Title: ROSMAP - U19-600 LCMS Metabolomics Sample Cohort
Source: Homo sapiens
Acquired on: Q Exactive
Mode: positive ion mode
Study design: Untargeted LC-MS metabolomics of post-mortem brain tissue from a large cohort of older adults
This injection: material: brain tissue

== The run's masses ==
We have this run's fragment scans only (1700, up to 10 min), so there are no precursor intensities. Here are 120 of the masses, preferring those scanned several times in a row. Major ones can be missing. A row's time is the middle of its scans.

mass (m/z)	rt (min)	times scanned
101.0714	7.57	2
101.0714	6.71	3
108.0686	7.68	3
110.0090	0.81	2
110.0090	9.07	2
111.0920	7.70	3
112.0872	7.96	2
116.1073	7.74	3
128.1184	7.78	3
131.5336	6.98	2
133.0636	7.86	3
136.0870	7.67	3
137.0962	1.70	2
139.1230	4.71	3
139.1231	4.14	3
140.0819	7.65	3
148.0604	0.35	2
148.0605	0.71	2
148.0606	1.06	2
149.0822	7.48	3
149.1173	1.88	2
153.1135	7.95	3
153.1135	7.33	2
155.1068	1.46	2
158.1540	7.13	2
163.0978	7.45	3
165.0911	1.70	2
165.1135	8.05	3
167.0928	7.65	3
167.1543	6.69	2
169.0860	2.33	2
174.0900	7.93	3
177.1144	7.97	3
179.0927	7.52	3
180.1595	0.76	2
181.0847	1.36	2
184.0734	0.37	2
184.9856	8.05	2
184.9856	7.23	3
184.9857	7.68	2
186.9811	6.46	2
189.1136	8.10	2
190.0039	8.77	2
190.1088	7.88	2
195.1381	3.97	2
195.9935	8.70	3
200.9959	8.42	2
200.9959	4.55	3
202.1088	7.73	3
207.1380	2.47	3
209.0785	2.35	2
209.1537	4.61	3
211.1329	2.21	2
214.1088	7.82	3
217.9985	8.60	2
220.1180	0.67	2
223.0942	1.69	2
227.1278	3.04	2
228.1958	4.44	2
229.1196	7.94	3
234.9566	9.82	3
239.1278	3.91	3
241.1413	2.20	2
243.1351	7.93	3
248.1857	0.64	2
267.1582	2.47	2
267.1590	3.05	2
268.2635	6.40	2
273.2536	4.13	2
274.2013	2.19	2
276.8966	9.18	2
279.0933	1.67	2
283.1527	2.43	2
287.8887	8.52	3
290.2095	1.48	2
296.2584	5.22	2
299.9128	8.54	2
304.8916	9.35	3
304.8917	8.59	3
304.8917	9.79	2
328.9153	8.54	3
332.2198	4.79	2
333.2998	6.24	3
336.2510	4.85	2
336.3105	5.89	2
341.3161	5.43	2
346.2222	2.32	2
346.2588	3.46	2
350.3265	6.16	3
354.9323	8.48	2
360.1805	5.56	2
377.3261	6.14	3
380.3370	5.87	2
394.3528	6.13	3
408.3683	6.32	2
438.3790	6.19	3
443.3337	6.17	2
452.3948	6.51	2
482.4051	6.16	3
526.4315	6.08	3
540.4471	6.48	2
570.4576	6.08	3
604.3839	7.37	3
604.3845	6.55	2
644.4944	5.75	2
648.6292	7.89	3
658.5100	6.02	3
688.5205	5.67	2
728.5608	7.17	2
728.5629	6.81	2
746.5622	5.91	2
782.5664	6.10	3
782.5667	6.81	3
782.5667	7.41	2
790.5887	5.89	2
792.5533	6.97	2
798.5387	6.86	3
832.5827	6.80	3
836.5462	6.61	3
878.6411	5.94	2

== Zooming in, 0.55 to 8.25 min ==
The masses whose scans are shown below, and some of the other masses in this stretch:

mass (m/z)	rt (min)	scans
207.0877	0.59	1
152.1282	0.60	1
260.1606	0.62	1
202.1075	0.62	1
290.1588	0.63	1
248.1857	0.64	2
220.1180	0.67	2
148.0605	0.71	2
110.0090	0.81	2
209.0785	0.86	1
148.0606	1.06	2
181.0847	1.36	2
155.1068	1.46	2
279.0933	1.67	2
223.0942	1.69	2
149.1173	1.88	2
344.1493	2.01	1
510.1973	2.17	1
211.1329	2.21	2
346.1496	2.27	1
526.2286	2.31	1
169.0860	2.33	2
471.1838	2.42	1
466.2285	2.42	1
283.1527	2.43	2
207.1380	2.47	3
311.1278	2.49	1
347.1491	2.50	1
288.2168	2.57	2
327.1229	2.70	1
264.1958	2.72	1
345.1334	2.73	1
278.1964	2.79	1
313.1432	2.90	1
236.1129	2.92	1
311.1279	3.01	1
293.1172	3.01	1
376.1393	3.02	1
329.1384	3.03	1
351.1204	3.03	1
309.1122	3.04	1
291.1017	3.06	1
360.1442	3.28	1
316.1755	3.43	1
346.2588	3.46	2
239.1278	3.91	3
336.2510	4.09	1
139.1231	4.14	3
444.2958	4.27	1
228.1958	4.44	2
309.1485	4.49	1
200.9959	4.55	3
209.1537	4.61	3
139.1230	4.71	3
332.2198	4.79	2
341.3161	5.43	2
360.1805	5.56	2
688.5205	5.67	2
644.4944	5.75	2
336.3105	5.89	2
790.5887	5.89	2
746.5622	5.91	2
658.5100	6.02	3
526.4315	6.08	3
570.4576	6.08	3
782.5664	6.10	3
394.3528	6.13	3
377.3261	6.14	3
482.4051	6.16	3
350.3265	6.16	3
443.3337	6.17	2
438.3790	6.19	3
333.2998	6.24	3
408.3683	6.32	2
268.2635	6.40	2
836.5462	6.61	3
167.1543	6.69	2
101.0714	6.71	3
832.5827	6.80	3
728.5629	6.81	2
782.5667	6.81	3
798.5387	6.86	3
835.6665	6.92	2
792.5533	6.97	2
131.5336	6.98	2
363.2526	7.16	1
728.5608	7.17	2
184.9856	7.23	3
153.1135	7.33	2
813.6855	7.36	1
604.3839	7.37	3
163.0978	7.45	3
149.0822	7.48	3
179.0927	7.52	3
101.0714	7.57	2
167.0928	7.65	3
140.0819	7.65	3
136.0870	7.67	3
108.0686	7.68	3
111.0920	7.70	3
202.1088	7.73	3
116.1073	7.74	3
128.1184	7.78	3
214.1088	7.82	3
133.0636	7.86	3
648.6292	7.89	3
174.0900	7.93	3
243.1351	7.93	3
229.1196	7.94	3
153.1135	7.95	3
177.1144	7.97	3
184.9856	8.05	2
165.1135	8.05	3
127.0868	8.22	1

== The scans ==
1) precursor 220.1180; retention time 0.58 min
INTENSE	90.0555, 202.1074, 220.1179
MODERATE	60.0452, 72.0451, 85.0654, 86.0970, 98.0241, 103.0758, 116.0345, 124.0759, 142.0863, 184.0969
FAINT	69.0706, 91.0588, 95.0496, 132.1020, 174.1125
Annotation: Putatively pantothenic acid (C9H17NO5, [M+H]+): CC(C)(CO)C(O)C(=O)NCCC(=O)O.
Fragment ions: 220.1179 C9H18NO5+ (precursor) | 202.1074 C9H16NO4+ (H2O lost) | 184.0969 C9H14NO3+ (2 H2O lost) | 174.1125 C8H16NO3+ (CH2O2 lost) | 142.0863 C7H12NO2+ (C2H6O3 lost) | 124.0759 C7H10NO+ | 116.0345 C4H6NO3+ | 103.0758 C5H11O2+ | 98.0241 C4H4NO2+ | 95.0496 C6H7O+ | 90.0555 C3H8NO2+ | 86.0970 C5H12N+ | 85.0654 C5H9O+ | 72.0451 C3H6NO+ | 69.0706 C5H9+

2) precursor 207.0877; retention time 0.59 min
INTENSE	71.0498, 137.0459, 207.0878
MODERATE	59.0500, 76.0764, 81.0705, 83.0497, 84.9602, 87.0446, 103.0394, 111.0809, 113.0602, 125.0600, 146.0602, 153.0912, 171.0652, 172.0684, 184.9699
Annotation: C9H11N4O2+; most likely C9H10N4O2 as [M+H]+. No structure assigned.
Fragment ions: 207.0878 C9H11N4O2+ (precursor) | 137.0459 C5H5N4O+ (C4H6O lost) | 125.0600 C7H9O2+ (C2H2N4 lost) | 113.0602 C6H9O2+ (C3H2N4 lost) | 111.0809 C7H11O+ (C2N4O lost) | 87.0446 C4H7O2+ | 83.0497 C5H7O+ | 81.0705 C6H9+ | 71.0498 C4H7O+ | 59.0500 C3H7O+

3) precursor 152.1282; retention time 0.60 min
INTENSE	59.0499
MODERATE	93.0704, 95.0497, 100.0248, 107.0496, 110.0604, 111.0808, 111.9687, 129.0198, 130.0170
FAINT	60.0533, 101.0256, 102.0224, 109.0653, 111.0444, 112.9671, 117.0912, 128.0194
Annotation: C6H18NO3+; most likely C6H14O3 as [M+NH4]+. No structure assigned. Likely class: Organooxygen compounds.
Fragment ions: 117.0912 C6H13O2+ (H2O + NH3 lost) | 59.0499 C3H7O+
Possible structures for C6H14O3 [M+NH4]+ (probability): poly(propylene glycol) macromolecule, CC(O)COC(C)CO: 11% | 1,1'-oxydi-2-propanol, CC(O)COCC(C)O: 7% | not listed: 82%

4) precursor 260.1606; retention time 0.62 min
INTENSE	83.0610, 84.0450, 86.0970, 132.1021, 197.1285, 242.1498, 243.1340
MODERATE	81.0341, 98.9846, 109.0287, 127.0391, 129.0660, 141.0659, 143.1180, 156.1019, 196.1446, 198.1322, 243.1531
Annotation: C11H22N3O4+; most likely C11H21N3O4 as [M+H]+. No structure assigned. Likely class: Carboxylic acids and derivatives.
Fragment ions: 243.1340 C11H19N2O4+ (NH3 lost) | 242.1498 C11H20N3O3+ (H2O lost) | 197.1285 C10H17N2O2+ (CH5NO2 lost) | 196.1446 C10H18N3O+ (CH2O2 + H2O lost) | 156.1019 C8H14NO2+ | 143.1180 C7H15N2O+ | 141.0659 C6H9N2O2+ | 132.1021 C6H14NO2+ | 129.0660 C5H9N2O2+ | 127.0391 C6H7O3+ | 109.0287 C6H5O2+ | 86.0970 C5H12N+ | 84.0450 C4H6NO+ | 83.0610 C4H7N2+ | 81.0341 C5H5O+
Possible structures for C11H21N3O4 [M+H]+ (probability): Gln-Ile, CCC(C)C(NC(=O)C(N)CCC(N)=O)C(=O)O: 10% | Gln-Leu, CC(C)CC(NC(=O)C(N)CCC(N)=O)C(=O)O: 6% | not listed: 84%

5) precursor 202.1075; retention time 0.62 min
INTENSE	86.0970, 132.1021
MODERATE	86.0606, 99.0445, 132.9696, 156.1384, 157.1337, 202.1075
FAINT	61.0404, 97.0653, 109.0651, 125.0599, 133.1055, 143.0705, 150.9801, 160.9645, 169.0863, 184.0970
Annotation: Elutes with scan 1, and the two masses fit one molecule, C9H17NO5, as [M+H]+ there and [M+H-H2O]+ here. The ion is then C9H16NO4+.
Fragment ions: 202.1075 C9H16NO4+ (precursor) | 143.0705 C7H11O3+ (C2H5NO lost) | 132.1021 C6H14NO2+ (C3H2O2 lost) | 99.0445 C5H7O2+ | 86.0970 C5H12N+ | 86.0606 C4H8NO+

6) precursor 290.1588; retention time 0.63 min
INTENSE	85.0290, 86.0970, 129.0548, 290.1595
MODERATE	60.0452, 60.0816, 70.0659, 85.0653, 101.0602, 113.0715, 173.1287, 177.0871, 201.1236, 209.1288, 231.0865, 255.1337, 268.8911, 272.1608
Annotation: [M+H]+ of CAR 6:1;O2, C13H23NO6 (rule-based lipid annotation). Only the carbons, unsaturation and extra oxygens of the chain are known.
Fragment ions: 290.1595 C13H24NO6+ (precursor) | 231.0865 C10H15O6+ (C3H9N lost) | 129.0548 C6H9O3+ | 101.0602 C5H9O2+ | 86.0970 C5H12N+ | 85.0653 C5H9O+ | 85.0290 C4H5O2+ | 70.0659 C4H8N+ | 60.0816 C3H10N+ | 60.0452 C2H6NO+

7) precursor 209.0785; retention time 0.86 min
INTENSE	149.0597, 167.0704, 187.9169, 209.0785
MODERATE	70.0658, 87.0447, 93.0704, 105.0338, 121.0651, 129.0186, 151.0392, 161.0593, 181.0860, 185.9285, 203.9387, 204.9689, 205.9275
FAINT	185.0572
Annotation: C9H14NaO4+; most likely C9H14O4 as [M+Na]+. No structure assigned. This ion alone may not settle the call.
Fragment ions: 209.0785 C9H14NaO4+ (precursor) | 167.0704 C9H11O3+ | 149.0597 C9H9O2+ | 129.0186 C5H5O4+ (C4H9Na lost) | 121.0651 C8H9O+ | 105.0338 C7H5O+ | 93.0704 C7H9+ | 87.0447 C4H7O2+

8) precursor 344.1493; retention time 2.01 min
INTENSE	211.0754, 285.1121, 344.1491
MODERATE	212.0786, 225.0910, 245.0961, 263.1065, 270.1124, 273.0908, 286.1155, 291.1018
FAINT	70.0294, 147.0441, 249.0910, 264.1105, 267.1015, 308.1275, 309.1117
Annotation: Ion formula probably C19H22NO5+.
Fragment ions: 344.1491 C19H22NO5+ (precursor) | 291.1018 C19H15O3+ (2 H2O + NH3 lost) | 285.1121 C17H17O4+ (C2H5NO lost) | 270.1124 C16H16NO3+ (C3H6O2 lost) | 263.1065 C18H15O2+ | 249.0910 C17H13O2+ | 245.0961 C18H13O+ | 225.0910 C15H13O2+ | 211.0754 C14H11O2+

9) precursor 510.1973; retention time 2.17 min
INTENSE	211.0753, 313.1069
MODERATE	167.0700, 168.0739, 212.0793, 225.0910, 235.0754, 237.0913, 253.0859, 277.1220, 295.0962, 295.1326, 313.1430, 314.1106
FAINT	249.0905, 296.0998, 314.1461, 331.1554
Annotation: C24H32NO11+; most likely C24H28O11 as [M+NH4]+. No structure assigned.

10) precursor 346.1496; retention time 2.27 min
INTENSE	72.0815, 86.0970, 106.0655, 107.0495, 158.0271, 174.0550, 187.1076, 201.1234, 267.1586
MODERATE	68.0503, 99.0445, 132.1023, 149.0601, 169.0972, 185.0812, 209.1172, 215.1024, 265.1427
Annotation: Small ions: 169.0972 C8H13N2O2+, 132.1023 C6H14NO2+, 107.0495 C7H7O+, 106.0655 C7H8N+, 99.0445 C5H7O2+, 86.0970 C5H12N+, 72.0815 C4H10N+.

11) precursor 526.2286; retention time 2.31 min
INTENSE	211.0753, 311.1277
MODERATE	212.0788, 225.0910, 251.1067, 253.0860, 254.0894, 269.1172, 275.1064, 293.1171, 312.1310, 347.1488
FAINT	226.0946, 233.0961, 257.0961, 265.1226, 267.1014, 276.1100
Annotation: C25H36NO11+; most likely C25H32O11 as [M+NH4]+. No structure assigned. Likely class: Diarylheptanoids.
Fragment ions: 269.1172 C17H17O3+ | 267.1014 C17H15O3+ | 265.1226 C18H17O2+ | 257.0961 C19H13O+ | 253.0860 C16H13O3+ | 251.1067 C17H15O2+ | 233.0961 C17H13O+ | 225.0910 C15H13O2+ | 211.0753 C14H11O2+

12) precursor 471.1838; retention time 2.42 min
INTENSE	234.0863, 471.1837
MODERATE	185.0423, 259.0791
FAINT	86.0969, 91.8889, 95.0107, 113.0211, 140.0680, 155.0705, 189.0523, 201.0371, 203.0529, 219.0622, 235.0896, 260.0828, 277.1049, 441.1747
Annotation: C20H32NaO11+; most likely C20H32O11 as [M+Na]+. No structure assigned.
Fragment ions: 471.1837 C20H32NaO11+ (precursor) | 441.1747 C19H30NaO10+ (CH2O lost) | 277.1049 C13H18NaO5+ | 259.0791 C9H16NaO7+ | 234.0863 C11H15NaO4+• | 203.0529 C6H12NaO6+ | 201.0371 C6H10NaO6+ | 189.0523 C9H10NaO3+ | 185.0423 C6H10NaO5+ | 155.0705 C8H11O3+ | 113.0211 C3H6NaO3+ | 95.0107 C3H4NaO2+
Possible structures for C20H32O11 [M+Na]+ (probability): COc1cc(CCCO)cc(OC)c1OC(CO)COC1OC(CO)C(O)C(O)C1O (in silico): 19% | COc1cc(OC(CO)COC2OC(CO)C(O)C(O)C2O)c(OC)cc1CCCO: 13% | not listed: 68%

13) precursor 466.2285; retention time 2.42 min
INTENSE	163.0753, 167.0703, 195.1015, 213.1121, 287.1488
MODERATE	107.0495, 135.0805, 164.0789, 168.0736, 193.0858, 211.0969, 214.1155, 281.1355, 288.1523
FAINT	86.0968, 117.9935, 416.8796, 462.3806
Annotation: Appears at about the same time as scan 12, and together they fit one molecule, C20H32O11, as [M+Na]+ there and [M+NH4]+ here. So this ion is probably C20H36NO11+.
Fragment ions: 287.1488 C14H23O6+ | 213.1121 C11H17O4+ | 211.0969 C11H15O4+ | 195.1015 C11H15O3+ | 193.0858 C11H13O3+ | 167.0703 C9H11O3+ | 163.0753 C10H11O2+ | 135.0805 C9H11O+ | 107.0495 C7H7O+
Possible structures for C20H32O11 [M+NH4]+ (probability): COc1cc(CCCO)cc(OC)c1OC(CO)COC1OC(CO)C(O)C(O)C1O (in silico): 14% | COc1cc(OC(CO)COC2OC(CO)C(O)C(O)C2O)c(OC)cc1CCCO: 6% | not listed: 80%

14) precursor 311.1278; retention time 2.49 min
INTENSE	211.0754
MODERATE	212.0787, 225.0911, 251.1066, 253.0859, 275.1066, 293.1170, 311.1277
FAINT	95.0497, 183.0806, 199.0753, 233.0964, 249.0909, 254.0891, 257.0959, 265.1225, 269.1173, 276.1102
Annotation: Ion formula probably C19H19O4+. The call may need more than this one scan.
Fragment ions: 311.1277 C19H19O4+ (precursor) | 275.1066 C19H15O2+ (2 H2O lost) | 269.1173 C17H17O3+ (C2H2O lost) | 253.0859 C16H13O3+ (C3H6O lost) | 251.1066 C17H15O2+ (C2H4O2 lost) | 249.0909 C17H13O2+ (C2H6O2 lost) | 225.0911 C15H13O2+ (C4H6O2 lost) | 211.0754 C14H11O2+

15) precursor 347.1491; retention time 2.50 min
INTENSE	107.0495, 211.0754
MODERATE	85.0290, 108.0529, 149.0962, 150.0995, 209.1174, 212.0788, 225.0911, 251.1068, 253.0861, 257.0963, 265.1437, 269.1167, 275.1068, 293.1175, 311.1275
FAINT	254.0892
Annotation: Tentatively Oc1ccc2cc1-c1cc(ccc1O)CC(O)C(O)CC(O)C(O)C2 or a related isomer (C19H22O6, [M+H]+).
Fragment ions: 293.1175 C19H17O3+ (3 H2O lost) | 275.1068 C19H15O2+ | 265.1437 C15H21O4+ (C4H2O2 lost) | 257.0963 C19H13O+ | 253.0861 C16H13O3+ | 251.1068 C17H15O2+ | 225.0911 C15H13O2+ | 211.0754 C14H11O2+ | 209.1174 C12H17O3+ | 149.0962 C10H13O+ | 107.0495 C7H7O+ | 85.0290 C4H5O2+
Possible structures for C19H22O6 [M+H]+ (probability): Oc1ccc2cc1-c1cc(ccc1O)CC(O)C(O)CC(O)C(O)C2: 35% | Oc1ccc2cc1-c1cc(ccc1O)CC(O)C(O)C(O)CC(O)C2: 10% | not listed: 55%

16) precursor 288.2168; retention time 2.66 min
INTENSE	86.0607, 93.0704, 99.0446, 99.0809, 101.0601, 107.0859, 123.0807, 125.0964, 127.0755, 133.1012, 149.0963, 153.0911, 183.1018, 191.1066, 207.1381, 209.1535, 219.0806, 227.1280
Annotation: Ion formula C15H30NO4+; adduct and structure open.
Fragment ions: 209.1535 C13H21O2+ | 207.1381 C13H19O2+ | 153.0911 C9H13O2+ | 149.0963 C10H13O+ | 133.1012 C10H13+ | 127.0755 C7H11O2+ | 125.0964 C8H13O+ | 123.0807 C8H11O+ | 107.0859 C8H11+ | 101.0601 C5H9O2+ | 99.0809 C6H11O+ | 99.0446 C5H7O2+ | 93.0704 C7H9+

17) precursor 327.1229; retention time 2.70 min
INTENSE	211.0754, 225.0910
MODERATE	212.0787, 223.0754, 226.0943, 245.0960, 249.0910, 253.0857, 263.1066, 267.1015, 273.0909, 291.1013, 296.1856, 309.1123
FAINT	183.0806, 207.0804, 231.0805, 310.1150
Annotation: C19H19O5+; most likely C19H18O5 as [M+H]+. No structure assigned.
Fragment ions: 309.1123 C19H17O4+ (H2O lost) | 273.0909 C19H13O2+ (3 H2O lost) | 267.1015 C17H15O3+ (C2H4O2 lost) | 263.1066 C18H15O2+ (CH2O2 + H2O lost) | 253.0857 C16H13O3+ (C3H6O2 lost) | 249.0910 C17H13O2+ (C2H6O3 lost) | 245.0960 C18H13O+ | 225.0910 C15H13O2+ | 223.0754 C15H11O2+ | 211.0754 C14H11O2+ | 183.0806 C13H11O+
Possible structures for C19H18O5 [M+H]+ (probability): O=C1CCc2ccc(O)c(c2)-c2cc(ccc2O)CCC(=O)C1O: 11% | not listed: 89%

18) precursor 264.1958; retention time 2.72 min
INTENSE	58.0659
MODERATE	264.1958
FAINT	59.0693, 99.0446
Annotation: C16H26NO2+; most likely C16H25NO2 as [M+H]+. No structure assigned.
Fragment ions: 264.1958 C16H26NO2+ (precursor) | 58.0659 C3H8N+
Possible structures for C16H25NO2 [M+H]+ (probability): Tramadol, COc1cccc(C2(O)CCCCC2CN(C)C)c1: 22% | Desvenlafaxine, CN(C)CC(c1ccc(O)cc1)C1(O)CCCCC1: 16% | not listed: 62%

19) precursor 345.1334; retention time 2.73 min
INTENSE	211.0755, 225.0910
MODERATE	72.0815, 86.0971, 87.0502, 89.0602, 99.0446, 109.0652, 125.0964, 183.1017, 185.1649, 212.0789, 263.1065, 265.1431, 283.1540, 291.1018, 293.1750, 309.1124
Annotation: Losses from the precursor: 2 H2O to 309.1124, 3 H2O to 291.1018. Small ions: 125.0964 C8H13O+, 109.0652 C7H9O+, 99.0446 C5H7O2+, 89.0602 C4H9O2+, 86.0971 C5H12N+.

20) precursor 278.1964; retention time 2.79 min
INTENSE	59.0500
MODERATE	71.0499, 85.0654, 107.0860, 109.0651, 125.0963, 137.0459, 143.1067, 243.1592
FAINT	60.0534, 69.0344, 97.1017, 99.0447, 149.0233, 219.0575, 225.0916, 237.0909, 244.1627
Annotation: C13H28NO5+; most likely C13H24O5 as [M+NH4]+. No structure assigned.
Fragment ions: 243.1592 C13H23O4+ (H2O + NH3 lost) | 143.1067 C8H15O2+ | 125.0963 C8H13O+ | 109.0651 C7H9O+ | 107.0860 C8H11+ | 97.1017 C7H13+ | 85.0654 C5H9O+ | 71.0499 C4H7O+ | 59.0500 C3H7O+

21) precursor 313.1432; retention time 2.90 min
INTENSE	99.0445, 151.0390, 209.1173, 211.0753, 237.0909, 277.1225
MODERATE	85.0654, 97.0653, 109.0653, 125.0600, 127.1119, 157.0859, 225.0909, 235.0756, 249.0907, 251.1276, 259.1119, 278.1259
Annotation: Ion formula C19H21O4+; adduct and structure open.
Fragment ions: 277.1225 C19H17O2+ (2 H2O lost) | 259.1119 C19H15O+ (3 H2O lost) | 249.0907 C17H13O2+ | 237.0909 C16H13O2+ (C3H8O2 lost) | 235.0756 C16H11O2+ | 225.0909 C15H13O2+ (C4H8O2 lost) | 211.0753 C14H11O2+ | 209.1173 C12H17O3+ | 157.0859 C8H13O3+ | 151.0390 C8H7O3+ | 127.1119 C8H15O+ | 125.0600 C7H9O2+ | 109.0653 C7H9O+ | 99.0445 C5H7O2+ | 97.0653 C6H9O+ | 85.0654 C5H9O+

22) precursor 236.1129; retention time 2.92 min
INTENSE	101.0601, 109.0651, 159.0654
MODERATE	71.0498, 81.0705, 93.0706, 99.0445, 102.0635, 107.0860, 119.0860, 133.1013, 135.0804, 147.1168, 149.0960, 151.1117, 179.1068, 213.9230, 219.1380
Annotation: C9H18NO6+; most likely C9H14O6 as [M+NH4]+. No structure assigned.
Fragment ions: 159.0654 C7H11O4+ (C2H7NO2 lost) | 109.0651 C7H9O+ | 107.0860 C8H11+ | 101.0601 C5H9O2+ | 99.0445 C5H7O2+ | 93.0706 C7H9+ | 81.0705 C6H9+ | 71.0498 C4H7O+
Possible structures for C9H14O6 [M+NH4]+ (probability): 1,1-diacetyloxypropan-2-yl acetate, CC(=O)OC(C)C(OC(C)=O)OC(C)=O: 12% | triacetin, CC(=O)OCC(COC(C)=O)OC(C)=O: 4% | 1-acetyloxypropan-2-yl 2-acetyloxyacetate, CC(=O)OCC(=O)OC(C)COC(C)=O: 3% | not listed: 81%

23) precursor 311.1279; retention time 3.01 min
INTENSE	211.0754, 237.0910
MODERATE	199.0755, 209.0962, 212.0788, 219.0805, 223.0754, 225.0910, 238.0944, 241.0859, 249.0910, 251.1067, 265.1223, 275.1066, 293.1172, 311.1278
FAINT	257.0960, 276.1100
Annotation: Ion formula C19H19O4+; adduct and structure open. Possibly formed in the source.
Fragment ions: 311.1278 C19H19O4+ (precursor) | 293.1172 C19H17O3+ (H2O lost) | 275.1066 C19H15O2+ (2 H2O lost) | 265.1223 C18H17O2+ (CH2O2 lost) | 257.0960 C19H13O+ (3 H2O lost) | 251.1067 C17H15O2+ (C2H4O2 lost) | 249.0910 C17H13O2+ (C2H6O2 lost) | 241.0859 C15H13O3+ (C4H6O lost) | 237.0910 C16H13O2+ (C3H6O2 lost) | 225.0910 C15H13O2+ (C4H6O2 lost) | 223.0754 C15H11O2+ (C4H8O2 lost) | 219.0805 C16H11O+ (C3H8O3 lost) | 211.0754 C14H11O2+ | 209.0962 C15H13O+ | 199.0755 C13H11O2+

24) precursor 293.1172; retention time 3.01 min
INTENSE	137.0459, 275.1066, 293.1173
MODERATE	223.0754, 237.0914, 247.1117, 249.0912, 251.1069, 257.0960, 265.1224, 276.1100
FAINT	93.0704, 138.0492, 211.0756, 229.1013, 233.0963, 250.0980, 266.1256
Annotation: C19H17O3+; most likely C19H16O3 as [M+H]+. No structure assigned.
Fragment ions: 293.1173 C19H17O3+ (precursor) | 275.1066 C19H15O2+ (H2O lost) | 265.1224 C18H17O2+ (CO lost) | 257.0960 C19H13O+ (2 H2O lost) | 251.1069 C17H15O2+ (C2H2O lost) | 249.0912 C17H13O2+ (C2H4O lost) | 247.1117 C18H15O+ (CH2O2 lost) | 237.0914 C16H13O2+ (C3H4O lost) | 233.0963 C17H13O+ (C2H4O2 lost) | 223.0754 C15H11O2+ (C4H6O lost) | 211.0756 C14H11O2+ (C5H6O lost)

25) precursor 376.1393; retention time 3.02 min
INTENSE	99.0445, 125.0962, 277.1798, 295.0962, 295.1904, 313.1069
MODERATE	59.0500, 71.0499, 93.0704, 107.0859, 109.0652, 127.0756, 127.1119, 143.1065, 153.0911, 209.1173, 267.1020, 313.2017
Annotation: Ion formula probably C19H22NO7+.
Fragment ions: 267.1020 C17H15O3+ | 209.1173 C12H17O3+ | 153.0911 C9H13O2+ | 143.1065 C8H15O2+ | 127.1119 C8H15O+ | 127.0756 C7H11O2+ | 125.0962 C8H13O+ | 109.0652 C7H9O+ | 107.0859 C8H11+ | 99.0445 C5H7O2+ | 93.0704 C7H9+ | 71.0499 C4H7O+ | 59.0500 C3H7O+

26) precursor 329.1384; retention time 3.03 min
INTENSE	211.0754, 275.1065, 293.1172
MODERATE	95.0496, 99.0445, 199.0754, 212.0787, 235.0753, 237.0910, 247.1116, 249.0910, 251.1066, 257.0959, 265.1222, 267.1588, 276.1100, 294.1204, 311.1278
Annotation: C19H21O5+; most likely C19H20O5 as [M+H]+. No structure assigned.
Fragment ions: 311.1278 C19H19O4+ (H2O lost) | 293.1172 C19H17O3+ (2 H2O lost) | 275.1065 C19H15O2+ (3 H2O lost) | 265.1222 C18H17O2+ (CH2O2 + H2O lost) | 257.0959 C19H13O+ | 251.1066 C17H15O2+ (C2H6O3 lost) | 249.0910 C17H13O2+ | 247.1116 C18H15O+ | 237.0910 C16H13O2+ (C3H8O3 lost) | 235.0753 C16H11O2+ | 211.0754 C14H11O2+ | 199.0754 C13H11O2+ | 99.0445 C5H7O2+ | 95.0496 C6H7O+

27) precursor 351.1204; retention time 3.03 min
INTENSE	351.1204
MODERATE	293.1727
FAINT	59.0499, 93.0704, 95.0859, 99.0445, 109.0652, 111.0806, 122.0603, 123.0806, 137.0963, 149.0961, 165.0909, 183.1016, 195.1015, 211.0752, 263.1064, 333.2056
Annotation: Appears at about the same time as scan 26, and the two masses fit one molecule, C19H20O5, as [M+H]+ there and [M+Na]+ here. So this ion is probably C19H20NaO5+.
Fragment ions: 351.1204 C19H20NaO5+ (precursor) | 211.0752 C14H11O2+ | 195.1015 C11H15O3+ | 183.1016 C10H15O3+ | 165.0909 C10H13O2+ | 149.0961 C10H13O+ | 137.0963 C9H13O+ | 123.0806 C8H11O+ | 111.0806 C7H11O+ | 109.0652 C7H9O+ | 99.0445 C5H7O2+ | 95.0859 C7H11+ | 93.0704 C7H9+ | 59.0499 C3H7O+

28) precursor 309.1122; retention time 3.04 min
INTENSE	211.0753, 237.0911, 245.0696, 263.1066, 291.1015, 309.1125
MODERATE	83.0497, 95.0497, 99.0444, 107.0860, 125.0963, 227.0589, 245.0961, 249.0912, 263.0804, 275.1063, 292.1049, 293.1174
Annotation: C19H17O4+; most likely C19H16O4 as [M+H]+. No structure assigned.
Fragment ions: 309.1125 C19H17O4+ (precursor) | 291.1015 C19H15O3+ (H2O lost) | 263.1066 C18H15O2+ (CH2O2 lost) | 249.0912 C17H13O2+ (C2H4O2 lost) | 245.0961 C18H13O+ (CH2O2 + H2O lost) | 237.0911 C16H13O2+ (C3H4O2 lost) | 211.0753 C14H11O2+ (C5H6O2 lost) | 107.0860 C8H11+ | 99.0444 C5H7O2+ | 95.0497 C6H7O+ | 83.0497 C5H7O+

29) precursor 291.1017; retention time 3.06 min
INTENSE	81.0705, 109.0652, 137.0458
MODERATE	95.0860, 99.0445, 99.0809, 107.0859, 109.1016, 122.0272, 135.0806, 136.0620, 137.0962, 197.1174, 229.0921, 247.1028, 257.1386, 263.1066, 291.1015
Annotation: Elutes with scan 28, and together they fit one molecule, C19H16O4, as [M+H]+ there and [M+H-H2O]+ here. That would make the ion C19H15O3+.

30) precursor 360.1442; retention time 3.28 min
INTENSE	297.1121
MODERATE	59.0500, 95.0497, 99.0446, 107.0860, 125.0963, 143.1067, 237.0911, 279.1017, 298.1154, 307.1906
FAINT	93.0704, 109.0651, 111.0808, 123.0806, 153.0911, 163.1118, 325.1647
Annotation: C19H22NO6+; most likely C19H18O6 as [M+NH4]+. No structure assigned.
Fragment ions: 297.1121 C18H17O4+ (CH5NO2 lost) | 279.1017 C18H15O3+ | 237.0911 C16H13O2+ | 153.0911 C9H13O2+ | 143.1067 C8H15O2+ | 125.0963 C8H13O+ | 123.0806 C8H11O+ | 107.0860 C8H11+ | 99.0446 C5H7O2+ | 95.0497 C6H7O+ | 59.0500 C3H7O+

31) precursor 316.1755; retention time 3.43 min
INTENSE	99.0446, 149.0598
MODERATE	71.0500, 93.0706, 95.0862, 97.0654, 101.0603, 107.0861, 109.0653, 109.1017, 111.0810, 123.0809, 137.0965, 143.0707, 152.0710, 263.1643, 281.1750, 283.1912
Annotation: C15H26NO6+; most likely C15H22O6 as [M+NH4]+. No structure assigned.
Fragment ions: 152.0710 C8H10NO2+ | 149.0598 C9H9O2+ | 143.0707 C7H11O3+ | 137.0965 C9H13O+ | 123.0809 C8H11O+ | 111.0810 C7H11O+ | 109.1017 C8H13+ | 109.0653 C7H9O+ | 107.0861 C8H11+ | 101.0603 C5H9O2+ | 99.0446 C5H7O2+ | 97.0654 C6H9O+ | 95.0862 C7H11+ | 93.0706 C7H9+ | 71.0500 C4H7O+
Possible structures for C15H22O6 [M+NH4]+ (probability): 2-[2-[2-(2-hydroxyethoxy)ethoxy]ethoxy]ethyl benzoate, O=C(OCCOCCOCCOCCO)c1ccccc1: 35% | not listed: 65%

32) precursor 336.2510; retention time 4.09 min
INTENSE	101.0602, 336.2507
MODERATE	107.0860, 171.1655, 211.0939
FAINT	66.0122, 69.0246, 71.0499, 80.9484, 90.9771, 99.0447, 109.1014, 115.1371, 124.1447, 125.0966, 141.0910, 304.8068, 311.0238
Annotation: Ion formula C18H35NNaO3+; adduct and structure open. This ion alone may not settle the call.
Fragment ions: 336.2507 C18H35NNaO3+ (precursor) | 141.0910 C8H13O2+ | 125.0966 C8H13O+ | 109.1014 C8H13+ | 107.0860 C8H11+ | 101.0602 C5H9O2+ | 99.0447 C5H7O2+ | 71.0499 C4H7O+

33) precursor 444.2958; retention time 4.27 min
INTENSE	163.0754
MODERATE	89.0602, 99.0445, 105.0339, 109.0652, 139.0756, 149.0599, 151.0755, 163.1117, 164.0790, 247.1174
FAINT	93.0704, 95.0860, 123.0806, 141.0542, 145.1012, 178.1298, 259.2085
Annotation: C23H42NO7+; most likely C23H38O7 as [M+NH4]+. No structure assigned.
Fragment ions: 247.1174 C11H19O6+ | 163.1117 C11H15O+ | 163.0754 C10H11O2+ | 151.0755 C9H11O2+ | 149.0599 C9H9O2+ | 145.1012 C11H13+ | 141.0542 C7H9O3+ | 139.0756 C8H11O2+ | 123.0806 C8H11O+ | 109.0652 C7H9O+ | 105.0339 C7H5O+ | 99.0445 C5H7O2+ | 95.0860 C7H11+ | 93.0704 C7H9+ | 89.0602 C4H9O2+

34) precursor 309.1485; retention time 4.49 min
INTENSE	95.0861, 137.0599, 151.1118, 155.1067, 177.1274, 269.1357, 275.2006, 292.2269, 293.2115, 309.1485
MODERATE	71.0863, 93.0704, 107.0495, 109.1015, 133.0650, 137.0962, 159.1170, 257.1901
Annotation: Small ions: 159.1170 C12H15+, 155.1067 C9H15O2+, 151.1118 C10H15O+, 137.0962 C9H13O+, 109.1015 C8H13+, 107.0495 C7H7O+, 95.0861 C7H11+, 93.0704 C7H9+.

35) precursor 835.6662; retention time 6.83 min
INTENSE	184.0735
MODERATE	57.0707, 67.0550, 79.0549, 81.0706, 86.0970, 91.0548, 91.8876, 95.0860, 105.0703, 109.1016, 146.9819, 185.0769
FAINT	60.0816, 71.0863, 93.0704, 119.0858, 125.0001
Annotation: Ion formula C47H93N2NaO6P+; adduct and structure open. This ion alone may not settle the call.
Fragment ions: 146.9819 C2H5NaO4P+ | 109.1016 C8H13+ | 105.0703 C8H9+ | 95.0860 C7H11+ | 91.0548 C7H7+ | 86.0970 C5H12N+ | 81.0706 C6H9+ | 79.0549 C6H7+ | 71.0863 C5H11+ | 67.0550 C5H7+ | 57.0707 C4H9+

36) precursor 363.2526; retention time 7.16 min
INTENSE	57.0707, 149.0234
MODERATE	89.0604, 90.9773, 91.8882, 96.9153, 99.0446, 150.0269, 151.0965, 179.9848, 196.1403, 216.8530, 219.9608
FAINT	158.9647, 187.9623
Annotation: Tentatively Diheptyl phthalate, CCCCCCCOC(=O)c1ccccc1C(=O)OCCCCCCC or a related isomer (C22H34O4, [M+H]+).
Fragment ions: 151.0965 C6H15O4+ | 149.0234 C8H5O3+ | 99.0446 C5H7O2+ | 57.0707 C4H9+

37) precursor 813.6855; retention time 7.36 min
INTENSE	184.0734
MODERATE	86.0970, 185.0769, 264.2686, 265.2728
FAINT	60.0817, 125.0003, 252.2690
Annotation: [M+H]+ of SM 42:2;O2, C47H93N2O6P (rule-based lipid annotation). Only the total of carbons and double bonds is known.
Fragment ions: 264.2686 C18H34N+ | 184.0734 C5H15NO4P+ | 125.0003 C2H6O4P+ | 86.0970 C5H12N+

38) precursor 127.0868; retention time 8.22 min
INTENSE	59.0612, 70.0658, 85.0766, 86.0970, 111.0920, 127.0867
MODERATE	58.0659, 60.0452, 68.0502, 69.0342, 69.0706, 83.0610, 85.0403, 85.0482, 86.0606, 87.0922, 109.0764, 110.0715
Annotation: Ion formula C6H11N2O+; adduct and structure open.
Fragment ions: 127.0867 C6H11N2O+ (precursor) | 109.0764 C6H9N2+ (H2O lost) | 86.0606 C4H8NO+ (C2H3N lost) | 85.0766 C4H9N2+ (C2H2O lost) | 85.0403 C3H5N2O+ (C3H6 lost) | 83.0610 C4H7N2+ (C2H4O lost) | 70.0658 C4H8N+ (C2H3NO lost) | 69.0706 C5H9+ (CH2N2O lost) | 69.0342 C4H5O+ (C2H6N2 lost) | 68.0502 C4H6N+ (C2H5NO lost) | 60.0452 C2H6NO+ (C4H5N lost) | 59.0612 C2H7N2+ (C4H4O lost) | 58.0659 C3H8N+ (C3H3NO lost)

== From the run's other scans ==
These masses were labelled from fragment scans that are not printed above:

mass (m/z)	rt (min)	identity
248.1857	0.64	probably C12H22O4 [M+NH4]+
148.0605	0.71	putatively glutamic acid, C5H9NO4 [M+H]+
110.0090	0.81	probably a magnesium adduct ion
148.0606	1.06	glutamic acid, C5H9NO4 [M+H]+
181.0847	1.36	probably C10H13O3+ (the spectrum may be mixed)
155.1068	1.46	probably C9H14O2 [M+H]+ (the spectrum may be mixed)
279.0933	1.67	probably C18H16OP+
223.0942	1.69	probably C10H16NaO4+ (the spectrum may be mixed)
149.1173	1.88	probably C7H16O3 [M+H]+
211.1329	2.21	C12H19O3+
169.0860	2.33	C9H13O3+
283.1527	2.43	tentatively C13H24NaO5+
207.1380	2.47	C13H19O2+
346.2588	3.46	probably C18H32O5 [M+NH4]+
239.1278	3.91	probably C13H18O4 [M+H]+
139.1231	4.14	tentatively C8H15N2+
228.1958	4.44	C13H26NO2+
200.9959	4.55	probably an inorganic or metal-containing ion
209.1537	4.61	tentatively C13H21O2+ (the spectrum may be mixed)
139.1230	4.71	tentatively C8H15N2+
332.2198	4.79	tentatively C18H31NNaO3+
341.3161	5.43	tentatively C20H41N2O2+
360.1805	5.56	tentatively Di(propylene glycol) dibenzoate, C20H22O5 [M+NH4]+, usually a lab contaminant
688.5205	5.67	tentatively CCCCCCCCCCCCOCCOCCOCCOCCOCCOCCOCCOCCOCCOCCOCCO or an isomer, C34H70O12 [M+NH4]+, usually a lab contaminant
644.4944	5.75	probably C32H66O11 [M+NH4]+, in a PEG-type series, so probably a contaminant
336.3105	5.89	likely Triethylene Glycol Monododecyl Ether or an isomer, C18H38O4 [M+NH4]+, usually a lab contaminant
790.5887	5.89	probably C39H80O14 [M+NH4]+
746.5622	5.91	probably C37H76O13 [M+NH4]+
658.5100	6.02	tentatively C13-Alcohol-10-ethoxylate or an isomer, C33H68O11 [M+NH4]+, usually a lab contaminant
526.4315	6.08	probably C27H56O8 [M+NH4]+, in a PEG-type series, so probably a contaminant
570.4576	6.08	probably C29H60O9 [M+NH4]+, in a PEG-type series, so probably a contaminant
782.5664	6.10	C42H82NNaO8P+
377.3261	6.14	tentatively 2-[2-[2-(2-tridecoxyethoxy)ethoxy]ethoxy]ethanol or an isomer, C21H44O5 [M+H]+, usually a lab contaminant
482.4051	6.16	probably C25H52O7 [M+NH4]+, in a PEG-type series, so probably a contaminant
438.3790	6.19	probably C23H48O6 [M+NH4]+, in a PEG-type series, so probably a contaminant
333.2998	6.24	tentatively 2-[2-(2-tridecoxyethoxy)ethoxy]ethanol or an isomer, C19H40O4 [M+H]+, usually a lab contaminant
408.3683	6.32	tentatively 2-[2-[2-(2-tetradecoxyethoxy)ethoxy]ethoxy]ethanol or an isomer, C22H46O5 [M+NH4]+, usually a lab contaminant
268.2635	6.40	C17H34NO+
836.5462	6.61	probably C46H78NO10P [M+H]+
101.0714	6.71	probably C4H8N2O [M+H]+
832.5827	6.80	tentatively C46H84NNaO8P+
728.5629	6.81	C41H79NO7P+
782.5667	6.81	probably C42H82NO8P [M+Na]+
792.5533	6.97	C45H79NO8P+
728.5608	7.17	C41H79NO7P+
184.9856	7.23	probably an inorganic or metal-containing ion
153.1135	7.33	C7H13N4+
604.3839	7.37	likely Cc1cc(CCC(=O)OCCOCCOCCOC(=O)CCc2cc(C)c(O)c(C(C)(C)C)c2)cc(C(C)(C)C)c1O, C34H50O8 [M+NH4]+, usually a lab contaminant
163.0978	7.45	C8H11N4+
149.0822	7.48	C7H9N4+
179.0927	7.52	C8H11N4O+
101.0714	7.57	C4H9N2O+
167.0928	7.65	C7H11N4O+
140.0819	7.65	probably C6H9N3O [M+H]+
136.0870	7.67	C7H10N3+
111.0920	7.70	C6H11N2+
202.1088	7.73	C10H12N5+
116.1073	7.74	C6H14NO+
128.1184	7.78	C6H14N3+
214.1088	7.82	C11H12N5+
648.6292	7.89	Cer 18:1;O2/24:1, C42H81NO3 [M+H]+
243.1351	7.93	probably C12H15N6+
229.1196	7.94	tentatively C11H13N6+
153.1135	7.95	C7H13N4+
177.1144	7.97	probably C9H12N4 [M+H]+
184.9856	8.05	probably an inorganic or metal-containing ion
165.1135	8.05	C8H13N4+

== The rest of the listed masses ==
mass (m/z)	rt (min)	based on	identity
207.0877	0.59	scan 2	probably C9H10N4O2 [M+H]+
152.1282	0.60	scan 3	probably C6H14O3 [M+NH4]+
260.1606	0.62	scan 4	probably C11H21N3O4 [M+H]+
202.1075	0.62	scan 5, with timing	probably [M+H-H2O]+ of the molecule that gives 220.1180 (putatively pantothenic acid)
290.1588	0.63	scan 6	CAR 6:1;O2, C13H23NO6 [M+H]+
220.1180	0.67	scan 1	putatively pantothenic acid, C9H17NO5 [M+H]+
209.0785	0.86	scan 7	probably C9H14O4 [M+Na]+
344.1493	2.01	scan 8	tentatively C19H22NO5+
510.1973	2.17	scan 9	probably C24H28O11 [M+NH4]+
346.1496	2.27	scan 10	unassigned
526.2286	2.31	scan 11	probably C25H32O11 [M+NH4]+
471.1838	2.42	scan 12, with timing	probably [M+Na]+ of the molecule that gives 466.2285 (C20H32O11)
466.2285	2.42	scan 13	probably C20H32O11 [M+NH4]+
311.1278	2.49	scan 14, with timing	probably [M+H-2H2O]+ of the molecule that gives 347.1491 (tentatively Oc1ccc2cc1-c1cc(ccc1O)CC(O)C(O)CC(O)C(O)C2 or an isomer)
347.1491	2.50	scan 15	tentatively Oc1ccc2cc1-c1cc(ccc1O)CC(O)C(O)CC(O)C(O)C2 or an isomer, C19H22O6 [M+H]+
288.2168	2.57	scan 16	C15H30NO4+
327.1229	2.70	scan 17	probably C19H18O5 [M+H]+
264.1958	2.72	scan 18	probably C16H25NO2 [M+H]+
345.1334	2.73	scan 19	unassigned
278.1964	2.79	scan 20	probably C13H24O5 [M+NH4]+
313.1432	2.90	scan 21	C19H21O4+
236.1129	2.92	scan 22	probably C9H14O6 [M+NH4]+
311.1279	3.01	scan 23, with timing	probably [M+H-H2O]+ of the molecule that gives 329.1384 (C19H20O5)
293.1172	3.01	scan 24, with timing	probably [M+H-2H2O]+ of the molecule that gives 329.1384 (C19H20O5)
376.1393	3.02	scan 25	tentatively C19H22NO7+
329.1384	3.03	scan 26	probably C19H20O5 [M+H]+
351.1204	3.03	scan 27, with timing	probably [M+Na]+ of the molecule that gives 329.1384 (C19H20O5)
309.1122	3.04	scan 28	probably C19H16O4 [M+H]+
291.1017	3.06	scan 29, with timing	probably [M+H-H2O]+ of the molecule that gives 309.1122 (C19H16O4)
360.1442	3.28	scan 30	probably C19H18O6 [M+NH4]+
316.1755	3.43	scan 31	probably C15H22O6 [M+NH4]+
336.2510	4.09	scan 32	probably C18H35NNaO3+
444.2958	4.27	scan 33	probably C23H38O7 [M+NH4]+
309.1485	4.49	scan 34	unassigned
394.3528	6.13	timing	probably [M+NH4]+ of the molecule that gives 377.3261 (C21H44O5), usually a lab contaminant
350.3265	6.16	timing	probably [M+NH4]+ of the molecule that gives 333.2998 (tentatively 2-[2-(2-tridecoxyethoxy)ethoxy]ethanol or an isomer), usually a lab contaminant
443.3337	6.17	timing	probably [M+Na]+ of the molecule that gives 438.3790 (C23H48O6), in a PEG-type series, so probably a contaminant
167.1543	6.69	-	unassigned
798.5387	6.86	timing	probably [M+K]+ of the molecule that gives 782.5667 (C42H82NO8P)
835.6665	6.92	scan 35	probably C47H93N2NaO6P+
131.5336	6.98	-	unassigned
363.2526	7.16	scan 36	tentatively Diheptyl phthalate or an isomer, C22H34O4 [M+H]+, usually a lab contaminant
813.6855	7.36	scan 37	SM 42:2;O2, C47H93N2O6P [M+H]+
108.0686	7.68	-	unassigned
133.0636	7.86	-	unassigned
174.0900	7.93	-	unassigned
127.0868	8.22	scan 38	C6H11N2O+

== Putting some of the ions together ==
- At 0.67 min, 2 masses probably come from one molecule, putatively pantothenic acid (C9H17NO5): 220.1180 [M+H]+ and 202.1075 [M+H-H2O]+.
- At 2.42 min, 2 masses probably come from one molecule, C20H32O11: 466.2285 [M+NH4]+ and 471.1838 [M+Na]+.
- At 2.50 min, 2 masses probably come from one molecule, tentatively Oc1ccc2cc1-c1cc(ccc1O)CC(O)C(O)CC(O)C(O)C2 or an isomer (C19H22O6): 347.1491 [M+H]+ and 311.1278 [M+H-2H2O]+.
- At 3.03 min, 4 masses probably come from one molecule, C19H20O5: 329.1384 [M+H]+, 351.1204 [M+Na]+, 311.1279 [M+H-H2O]+ and 293.1172 [M+H-2H2O]+.
- At 3.04 min, 2 masses probably come from one molecule, C19H16O4: 309.1122 [M+H]+ and 291.1017 [M+H-H2O]+.
- At 6.14 min, 2 masses probably come from one molecule, tentatively 2-[2-[2-(2-tridecoxyethoxy)ethoxy]ethoxy]ethanol or an isomer (C21H44O5), usually a lab contaminant: 377.3261 [M+H]+ and 394.3528 [M+NH4]+.
- At 6.19 min, 2 masses probably come from one molecule, C23H48O6, in a PEG-type series, so probably a contaminant: 438.3790 [M+NH4]+ and 443.3337 [M+Na]+.
- At 6.24 min, 2 masses probably come from one molecule, tentatively 2-[2-(2-tridecoxyethoxy)ethoxy]ethanol or an isomer (C19H40O4), usually a lab contaminant: 333.2998 [M+H]+ and 350.3265 [M+NH4]+.
- At 6.81 min, 2 masses probably come from one molecule, C42H82NO8P: 782.5667 [M+Na]+ and 798.5387 [M+K]+.